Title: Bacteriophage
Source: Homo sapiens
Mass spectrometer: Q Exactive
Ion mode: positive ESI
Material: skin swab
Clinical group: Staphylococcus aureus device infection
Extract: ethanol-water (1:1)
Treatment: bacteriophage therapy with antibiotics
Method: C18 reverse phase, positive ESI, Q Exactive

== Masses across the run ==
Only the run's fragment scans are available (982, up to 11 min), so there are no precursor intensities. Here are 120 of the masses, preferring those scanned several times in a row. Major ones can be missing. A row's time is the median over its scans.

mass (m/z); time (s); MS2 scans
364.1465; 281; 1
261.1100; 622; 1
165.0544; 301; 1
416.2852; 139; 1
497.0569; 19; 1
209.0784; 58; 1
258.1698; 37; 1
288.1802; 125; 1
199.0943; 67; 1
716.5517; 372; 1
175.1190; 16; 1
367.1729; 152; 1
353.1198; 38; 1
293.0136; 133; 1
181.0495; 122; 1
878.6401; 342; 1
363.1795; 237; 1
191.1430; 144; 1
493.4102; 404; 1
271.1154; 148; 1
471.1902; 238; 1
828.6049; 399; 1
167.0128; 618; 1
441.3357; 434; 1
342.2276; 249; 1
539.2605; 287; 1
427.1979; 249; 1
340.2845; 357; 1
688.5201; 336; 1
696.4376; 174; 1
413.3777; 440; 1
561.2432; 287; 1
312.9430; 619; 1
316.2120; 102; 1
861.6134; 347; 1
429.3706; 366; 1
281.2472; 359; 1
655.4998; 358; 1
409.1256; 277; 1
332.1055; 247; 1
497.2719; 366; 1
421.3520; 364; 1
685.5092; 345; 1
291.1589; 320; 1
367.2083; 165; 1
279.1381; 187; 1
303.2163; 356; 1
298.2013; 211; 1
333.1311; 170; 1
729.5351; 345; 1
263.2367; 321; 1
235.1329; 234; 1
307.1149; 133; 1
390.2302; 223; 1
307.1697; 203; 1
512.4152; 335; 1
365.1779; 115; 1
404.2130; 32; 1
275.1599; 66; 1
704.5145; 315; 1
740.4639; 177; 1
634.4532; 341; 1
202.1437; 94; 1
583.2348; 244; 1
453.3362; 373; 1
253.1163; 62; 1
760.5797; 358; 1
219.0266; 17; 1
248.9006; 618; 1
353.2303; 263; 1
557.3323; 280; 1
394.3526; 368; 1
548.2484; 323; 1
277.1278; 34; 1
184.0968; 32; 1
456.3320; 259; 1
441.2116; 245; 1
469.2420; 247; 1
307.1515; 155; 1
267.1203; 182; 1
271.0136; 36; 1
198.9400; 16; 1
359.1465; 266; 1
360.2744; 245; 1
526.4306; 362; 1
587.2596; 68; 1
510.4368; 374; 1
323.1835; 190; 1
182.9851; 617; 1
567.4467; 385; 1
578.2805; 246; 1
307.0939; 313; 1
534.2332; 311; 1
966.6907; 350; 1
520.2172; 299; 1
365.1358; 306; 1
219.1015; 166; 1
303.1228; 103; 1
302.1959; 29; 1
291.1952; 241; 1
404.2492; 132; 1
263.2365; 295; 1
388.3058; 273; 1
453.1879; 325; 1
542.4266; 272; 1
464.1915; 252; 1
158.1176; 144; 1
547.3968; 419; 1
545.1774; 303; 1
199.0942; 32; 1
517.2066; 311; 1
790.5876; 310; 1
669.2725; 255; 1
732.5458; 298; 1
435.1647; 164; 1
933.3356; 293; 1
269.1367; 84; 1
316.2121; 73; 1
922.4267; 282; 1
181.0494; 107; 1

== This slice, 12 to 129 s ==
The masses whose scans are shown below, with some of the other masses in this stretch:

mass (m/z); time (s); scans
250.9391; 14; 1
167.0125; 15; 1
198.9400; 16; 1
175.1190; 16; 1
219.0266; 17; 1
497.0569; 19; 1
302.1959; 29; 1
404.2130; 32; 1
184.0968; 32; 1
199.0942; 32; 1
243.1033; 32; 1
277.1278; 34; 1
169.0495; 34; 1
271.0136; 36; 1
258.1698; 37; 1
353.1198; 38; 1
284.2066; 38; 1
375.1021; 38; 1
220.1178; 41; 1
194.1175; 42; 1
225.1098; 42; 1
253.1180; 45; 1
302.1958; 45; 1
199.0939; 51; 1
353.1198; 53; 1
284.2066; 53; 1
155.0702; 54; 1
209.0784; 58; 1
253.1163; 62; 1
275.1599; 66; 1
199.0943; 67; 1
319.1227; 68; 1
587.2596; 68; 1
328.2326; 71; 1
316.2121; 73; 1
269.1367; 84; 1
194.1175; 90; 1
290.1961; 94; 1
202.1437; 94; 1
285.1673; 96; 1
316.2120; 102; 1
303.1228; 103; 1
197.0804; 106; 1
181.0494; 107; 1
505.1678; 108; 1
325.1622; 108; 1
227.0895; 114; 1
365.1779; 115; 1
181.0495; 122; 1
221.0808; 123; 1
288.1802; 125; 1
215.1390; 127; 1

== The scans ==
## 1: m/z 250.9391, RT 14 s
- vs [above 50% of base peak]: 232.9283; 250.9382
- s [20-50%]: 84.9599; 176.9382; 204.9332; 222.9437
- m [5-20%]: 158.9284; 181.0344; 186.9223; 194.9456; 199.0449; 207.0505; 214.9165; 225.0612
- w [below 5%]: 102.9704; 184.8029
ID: Reads as inorganic or metal-containing ion.

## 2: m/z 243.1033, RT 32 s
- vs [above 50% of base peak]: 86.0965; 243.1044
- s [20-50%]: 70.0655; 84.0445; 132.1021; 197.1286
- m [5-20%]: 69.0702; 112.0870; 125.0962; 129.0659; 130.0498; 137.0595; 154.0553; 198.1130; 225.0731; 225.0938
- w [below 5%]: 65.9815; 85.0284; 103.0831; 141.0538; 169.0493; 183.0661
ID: Neutral losses: H2O to 225.0938. Fragments with one fitting formula: 125.0962 C8H13O+, 112.0870 C5H10N3+, 85.0284 C4H5O2+, 69.0702 C5H9+. No confident formula. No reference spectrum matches.

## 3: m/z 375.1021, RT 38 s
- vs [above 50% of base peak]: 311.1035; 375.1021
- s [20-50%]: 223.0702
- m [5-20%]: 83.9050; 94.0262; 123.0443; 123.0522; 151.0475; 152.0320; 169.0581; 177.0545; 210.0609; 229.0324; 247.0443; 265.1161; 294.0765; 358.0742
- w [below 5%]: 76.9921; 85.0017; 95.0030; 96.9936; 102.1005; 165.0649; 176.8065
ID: Ion C13H24N2NaO5S2+, likely [M+Na]+ of C13H24N2O5S2; structure open.

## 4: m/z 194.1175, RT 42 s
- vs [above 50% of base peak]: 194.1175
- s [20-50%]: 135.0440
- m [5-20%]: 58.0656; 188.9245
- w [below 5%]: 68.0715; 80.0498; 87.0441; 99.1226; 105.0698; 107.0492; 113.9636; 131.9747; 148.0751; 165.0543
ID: Neutral losses: C3H9N to 135.0440. Assigned ions: 135.0440 C8H7O2+, 58.0656 C3H8N+. Ion C11H16NO2+, likely [M]+ of C11H16NO2; structure open.
Possible structures for C11H16NO2 [M]+ (probability): (4-carboxyphenyl)methyl-trimethylazanium, C[N+](C)(C)Cc1ccc(C(=O)O)cc1: 51% | (3-carboxyphenyl)methyl-trimethylazanium, C[N+](C)(C)Cc1cccc(C(=O)O)c1: 6% | none of these: 43%

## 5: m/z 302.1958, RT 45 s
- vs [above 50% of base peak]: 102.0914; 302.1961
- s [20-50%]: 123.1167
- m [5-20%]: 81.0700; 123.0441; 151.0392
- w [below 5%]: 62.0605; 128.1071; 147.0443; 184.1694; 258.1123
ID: Assigned ions: 151.0392 C8H7O3+, 123.1167 C9H15+, 123.0441 C7H7O2+, 102.0914 C5H12NO+, 81.0700 C6H9+, 62.0605 C2H8NO+. [M+H]+ of C15H27NO5; best candidate, uncertain: CC1(C)CC(OC(=O)CCC(=O)O)CC(C)(C)N1CCO.
Possible structures for C15H27NO5 [M+H]+ (probability): CC1(C)CC(OC(=O)CCC(=O)O)CC(C)(C)N1CCO: 64% | CC1(C)CC(O)CC(C)(C)N1CCOC(=O)CCC(=O)O: 5% | CCON1C(C)(C)CC(OC(=O)CCC(=O)O)CC1(C)C: 4% | CC(O)N1C(C)(C)CC(OC(=O)CCC(=O)O)CC1(C)C: 3% | none of these: 24%

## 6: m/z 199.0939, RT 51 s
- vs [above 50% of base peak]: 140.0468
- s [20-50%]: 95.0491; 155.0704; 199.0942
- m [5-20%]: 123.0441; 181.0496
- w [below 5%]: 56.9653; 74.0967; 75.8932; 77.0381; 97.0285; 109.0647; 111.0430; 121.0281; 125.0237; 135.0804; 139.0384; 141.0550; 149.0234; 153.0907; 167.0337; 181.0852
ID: The ion is C8H16NaO4+. Another ion of the same compound would help confirm this. Much of the strong signal is not assigned to this ion.

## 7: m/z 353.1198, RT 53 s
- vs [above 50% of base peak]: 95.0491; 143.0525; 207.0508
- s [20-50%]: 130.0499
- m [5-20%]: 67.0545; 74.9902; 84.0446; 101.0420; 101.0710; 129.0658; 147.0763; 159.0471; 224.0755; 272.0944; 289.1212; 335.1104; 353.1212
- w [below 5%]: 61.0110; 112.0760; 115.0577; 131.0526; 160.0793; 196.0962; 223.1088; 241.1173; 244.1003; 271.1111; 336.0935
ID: Assigned product ions: 207.0508 C8H15O2S2+, 143.0525 C7H11OS+, 95.0491 C6H7O+. Ion C13H25N2O5S2+, likely [M+H]+ of C13H24N2O5S2; structure open. Class: Carboxylic acids and derivatives.

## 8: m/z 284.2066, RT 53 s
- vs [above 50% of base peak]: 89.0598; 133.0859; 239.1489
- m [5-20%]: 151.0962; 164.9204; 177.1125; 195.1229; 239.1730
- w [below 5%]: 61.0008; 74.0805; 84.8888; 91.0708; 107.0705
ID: Neutral losses: C2H7N to 239.1489. Assigned product ions: 239.1489 C10H23O6+, 195.1229 C8H19O5+, 151.0962 C6H15O4+, 133.0859 C6H13O3+, 107.0705 C4H11O3+, 89.0598 C4H9O2+. [M+NH4]+ of C12H26O6; best candidate, uncertain: 3,6,9,12,15-Pentaoxaheptadecan-1-ol, CCOCCOCCOCCOCCOCCO. Class: Organooxygen compounds.
Possible structures for C12H26O6 [M+NH4]+ (probability): 3,6,9,12,15-Pentaoxaheptadecan-1-ol, CCOCCOCCOCCOCCOCCO: 54% | none of these: 46%

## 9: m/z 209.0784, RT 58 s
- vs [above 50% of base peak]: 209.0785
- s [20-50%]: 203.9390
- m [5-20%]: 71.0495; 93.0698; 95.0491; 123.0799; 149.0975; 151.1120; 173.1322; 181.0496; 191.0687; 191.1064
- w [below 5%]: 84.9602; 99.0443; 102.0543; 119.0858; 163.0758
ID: Neutral losses: H2O to 191.0687. Tentative composition C9H14NaO4+. This scan alone may not settle the call.

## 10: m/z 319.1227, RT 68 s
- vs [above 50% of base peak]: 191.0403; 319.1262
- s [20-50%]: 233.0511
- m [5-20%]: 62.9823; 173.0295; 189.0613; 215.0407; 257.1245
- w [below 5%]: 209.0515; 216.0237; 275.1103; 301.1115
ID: Ranked ion formulas (unconfirmed): C15H19N4O2S+, score 0.25. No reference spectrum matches.

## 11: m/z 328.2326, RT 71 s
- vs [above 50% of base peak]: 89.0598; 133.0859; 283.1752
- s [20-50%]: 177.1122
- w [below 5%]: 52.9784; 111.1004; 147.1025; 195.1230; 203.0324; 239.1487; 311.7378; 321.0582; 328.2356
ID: Neutral losses: C2H7N to 283.1752. Assigned product ions: 283.1752 C12H27O7+, 177.1122 C8H17O4+, 133.0859 C6H13O3+, 89.0598 C4H9O2+. [M+NH4]+ of C14H30O7; best candidate, uncertain: CCOCCOCCOCCOCCOCCOCCO. Class: Organooxygen compounds.
Possible structures for C14H30O7 [M+NH4]+ (probability): CCOCCOCCOCCOCCOCCOCCO: 63% | none of these: 37%

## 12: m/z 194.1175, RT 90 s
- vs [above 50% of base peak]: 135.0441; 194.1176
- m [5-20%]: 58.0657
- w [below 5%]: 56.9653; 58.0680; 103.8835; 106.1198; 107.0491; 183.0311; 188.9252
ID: Neutral losses: C3H9N to 135.0441. Assigned product ions: 135.0441 C8H7O2+, 107.0491 C7H7O+, 58.0657 C3H8N+. Ion C11H16NO2+, likely [M]+ of C11H16NO2; structure open.
Possible structures for C11H16NO2 [M]+ (probability): (4-carboxyphenyl)methyl-trimethylazanium, C[N+](C)(C)Cc1ccc(C(=O)O)cc1: 51% | (3-carboxyphenyl)methyl-trimethylazanium, C[N+](C)(C)Cc1cccc(C(=O)O)c1: 6% | none of these: 43%

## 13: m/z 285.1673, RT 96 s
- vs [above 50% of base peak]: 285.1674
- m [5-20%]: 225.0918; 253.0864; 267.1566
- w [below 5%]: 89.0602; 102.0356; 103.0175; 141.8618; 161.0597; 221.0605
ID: Neutral losses: H2O to 267.1566. Fragments with one fitting formula: 89.0602 C4H9O2+. No confident formula. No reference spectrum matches.

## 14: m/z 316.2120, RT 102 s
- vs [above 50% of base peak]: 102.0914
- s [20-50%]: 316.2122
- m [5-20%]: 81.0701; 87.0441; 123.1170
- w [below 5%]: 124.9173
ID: Assigned ions: 123.1170 C9H15+, 102.0914 C5H12NO+. Tentative composition C16H30NO5+.
Possible structures for C16H29NO5 [M+H]+ (probability): COC(=O)CCC(=O)OCCN1C(C)(C)CC(O)CC1(C)C: 12% | CC(=O)CC(NC(C)(C)C)(C(=O)OC(C)OC=O)C(C)(C)C: 5% | none of these: 83%

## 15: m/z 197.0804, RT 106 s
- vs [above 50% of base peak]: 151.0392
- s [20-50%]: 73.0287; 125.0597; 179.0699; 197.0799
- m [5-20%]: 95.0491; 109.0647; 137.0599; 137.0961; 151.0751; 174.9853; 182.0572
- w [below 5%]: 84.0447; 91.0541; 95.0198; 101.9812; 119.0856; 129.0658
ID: Neutral losses: H2O to 179.0699, C2H6O to 151.0392. Assigned ions: 179.0699 C10H11O3+, 151.0392 C8H7O3+, 125.0597 C7H9O2+, 73.0287 C3H5O2+. [M+H]+ of C10H12O4; best candidate, uncertain: beta-Hydroxypropiovanillone, COc1cc(C(=O)CCO)ccc1O. Class: Organooxygen compounds.
Possible structures for C10H12O4 [M+H]+ (probability): beta-Hydroxypropiovanillone, COc1cc(C(=O)CCO)ccc1O: 57% | 3-hydroxy-1-(3-hydroxy-4-methoxyphenyl)propan-1-one, COc1ccc(C(=O)CCO)cc1O: 3% | none of these: 40%

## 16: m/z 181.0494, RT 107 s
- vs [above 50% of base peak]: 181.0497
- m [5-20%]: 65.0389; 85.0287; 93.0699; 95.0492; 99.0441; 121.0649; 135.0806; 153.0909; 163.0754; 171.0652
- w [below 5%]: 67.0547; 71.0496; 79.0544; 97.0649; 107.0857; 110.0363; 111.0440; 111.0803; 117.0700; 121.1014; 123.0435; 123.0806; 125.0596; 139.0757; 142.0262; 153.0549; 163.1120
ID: Neutral losses: CO to 153.0549, C3H2O3 to 95.0492. The ion is C9H9O4+.

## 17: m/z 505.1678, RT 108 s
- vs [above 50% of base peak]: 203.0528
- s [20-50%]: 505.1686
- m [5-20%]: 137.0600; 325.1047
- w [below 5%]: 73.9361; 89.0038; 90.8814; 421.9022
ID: Neutral losses: C6H12O6 to 325.1047. Assigned ions: 325.1047 C17H18NaO5+, 203.0528 C6H12NaO6+, 137.0600 C8H9O2+. Tentatively Hovetrichoside A, COc1cc(C(CO)C(OC2OC(CO)C(O)C(O)C2O)c2ccc(O)c(OC)c2)ccc1O or a related isomer (C23H30O11, [M+Na]+). Class: Stilbenes.

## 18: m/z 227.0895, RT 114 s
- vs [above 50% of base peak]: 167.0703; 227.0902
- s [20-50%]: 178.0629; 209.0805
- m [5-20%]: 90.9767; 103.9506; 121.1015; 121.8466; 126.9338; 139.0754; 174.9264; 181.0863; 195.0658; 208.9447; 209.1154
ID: Fragments: 209.0805 C11H13O4+, 195.0658 C10H11O4+, 181.0863 C10H13O3+, 167.0703 C9H11O3+. Tentative composition C11H15O5+.

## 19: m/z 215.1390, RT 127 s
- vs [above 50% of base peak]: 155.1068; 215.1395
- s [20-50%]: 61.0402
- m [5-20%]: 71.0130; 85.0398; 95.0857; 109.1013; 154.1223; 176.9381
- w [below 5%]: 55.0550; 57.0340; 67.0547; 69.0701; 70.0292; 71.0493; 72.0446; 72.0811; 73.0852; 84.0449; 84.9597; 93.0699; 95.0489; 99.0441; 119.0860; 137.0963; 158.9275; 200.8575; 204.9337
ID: Assigned ions: 155.1068 C9H15O2+, 95.0857 C7H11+. [M+H]+ of C10H18N2O3; best candidate, uncertain: Dethiobiotin, CC1NC(=O)NC1CCCCCC(=O)O.
Possible structures for C10H18N2O3 [M+H]+ (probability): Dethiobiotin, CC1NC(=O)NC1CCCCCC(=O)O: 58% | none of these: 42%

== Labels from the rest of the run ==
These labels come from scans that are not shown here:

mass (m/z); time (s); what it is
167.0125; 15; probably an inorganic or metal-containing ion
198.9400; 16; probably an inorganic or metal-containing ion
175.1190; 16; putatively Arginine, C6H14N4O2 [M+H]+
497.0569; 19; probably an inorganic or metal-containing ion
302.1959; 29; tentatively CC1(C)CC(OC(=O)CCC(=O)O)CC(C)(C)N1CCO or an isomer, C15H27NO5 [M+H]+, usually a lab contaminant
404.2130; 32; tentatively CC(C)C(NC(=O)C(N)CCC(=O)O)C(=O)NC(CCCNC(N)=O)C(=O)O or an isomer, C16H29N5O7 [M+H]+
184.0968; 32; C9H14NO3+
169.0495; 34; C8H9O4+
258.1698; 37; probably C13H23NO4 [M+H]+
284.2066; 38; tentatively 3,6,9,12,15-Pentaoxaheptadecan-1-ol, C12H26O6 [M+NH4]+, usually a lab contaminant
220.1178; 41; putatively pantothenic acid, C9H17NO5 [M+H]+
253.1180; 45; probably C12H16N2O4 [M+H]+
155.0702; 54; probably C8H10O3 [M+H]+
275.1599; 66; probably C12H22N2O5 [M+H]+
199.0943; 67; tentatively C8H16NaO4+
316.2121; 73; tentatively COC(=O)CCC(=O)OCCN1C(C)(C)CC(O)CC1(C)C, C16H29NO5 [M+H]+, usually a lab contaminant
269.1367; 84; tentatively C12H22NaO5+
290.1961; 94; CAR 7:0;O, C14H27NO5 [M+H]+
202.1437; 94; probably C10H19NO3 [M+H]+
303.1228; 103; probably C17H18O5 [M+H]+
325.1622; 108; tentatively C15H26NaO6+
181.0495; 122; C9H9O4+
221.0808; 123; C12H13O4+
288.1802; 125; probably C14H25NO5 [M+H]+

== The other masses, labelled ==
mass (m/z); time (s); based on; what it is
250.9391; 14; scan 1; probably an inorganic or metal-containing ion
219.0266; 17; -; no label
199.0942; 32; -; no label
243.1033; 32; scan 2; no label
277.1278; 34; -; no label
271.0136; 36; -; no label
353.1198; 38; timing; probably [M+H]+ of the molecule that gives 375.1021 (C13H24N2O5S2)
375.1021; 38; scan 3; probably C13H24N2O5S2 [M+Na]+
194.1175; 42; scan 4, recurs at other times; probably C11H16NO2 [M]+ (perhaps background, or a peak's tail)
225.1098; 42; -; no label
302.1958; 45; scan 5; tentatively CC1(C)CC(OC(=O)CCC(=O)O)CC(C)(C)N1CCO, C15H27NO5 [M+H]+, usually a lab contaminant
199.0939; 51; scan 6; probably C8H16NaO4+ (the spectrum may be mixed)
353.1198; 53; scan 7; probably C13H24N2O5S2 [M+H]+
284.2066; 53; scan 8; tentatively 3,6,9,12,15-Pentaoxaheptadecan-1-ol, C12H26O6 [M+NH4]+, usually a lab contaminant
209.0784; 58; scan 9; tentatively C9H14NaO4+
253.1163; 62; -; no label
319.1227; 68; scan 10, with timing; probably [M+2Na-H]+ of the molecule that gives 275.1599 (C12H22N2O5)
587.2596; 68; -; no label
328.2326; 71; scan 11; tentatively CCOCCOCCOCCOCCOCCOCCO, C14H30O7 [M+NH4]+, usually a lab contaminant
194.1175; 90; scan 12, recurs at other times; probably C11H16NO2 [M]+ (perhaps background, or a peak's tail)
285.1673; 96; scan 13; no label
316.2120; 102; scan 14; tentatively C16H30NO5+
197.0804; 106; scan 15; tentatively beta-Hydroxypropiovanillone, C10H12O4 [M+H]+
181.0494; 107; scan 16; C9H9O4+
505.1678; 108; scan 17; tentatively Hovetrichoside A or an isomer, C23H30O11 [M+Na]+
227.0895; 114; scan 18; tentatively C11H15O5+
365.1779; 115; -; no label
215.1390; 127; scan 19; tentatively Dethiobiotin, C10H18N2O3 [M+H]+

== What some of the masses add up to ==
- At 38 s, 2 masses probably come from one molecule, C13H24N2O5S2: 375.1021 [M+Na]+ and 353.1198 [M+H]+.
- At 66 s, 2 masses probably come from one molecule, C12H22N2O5: 275.1599 [M+H]+ and 319.1227 [M+2Na-H]+.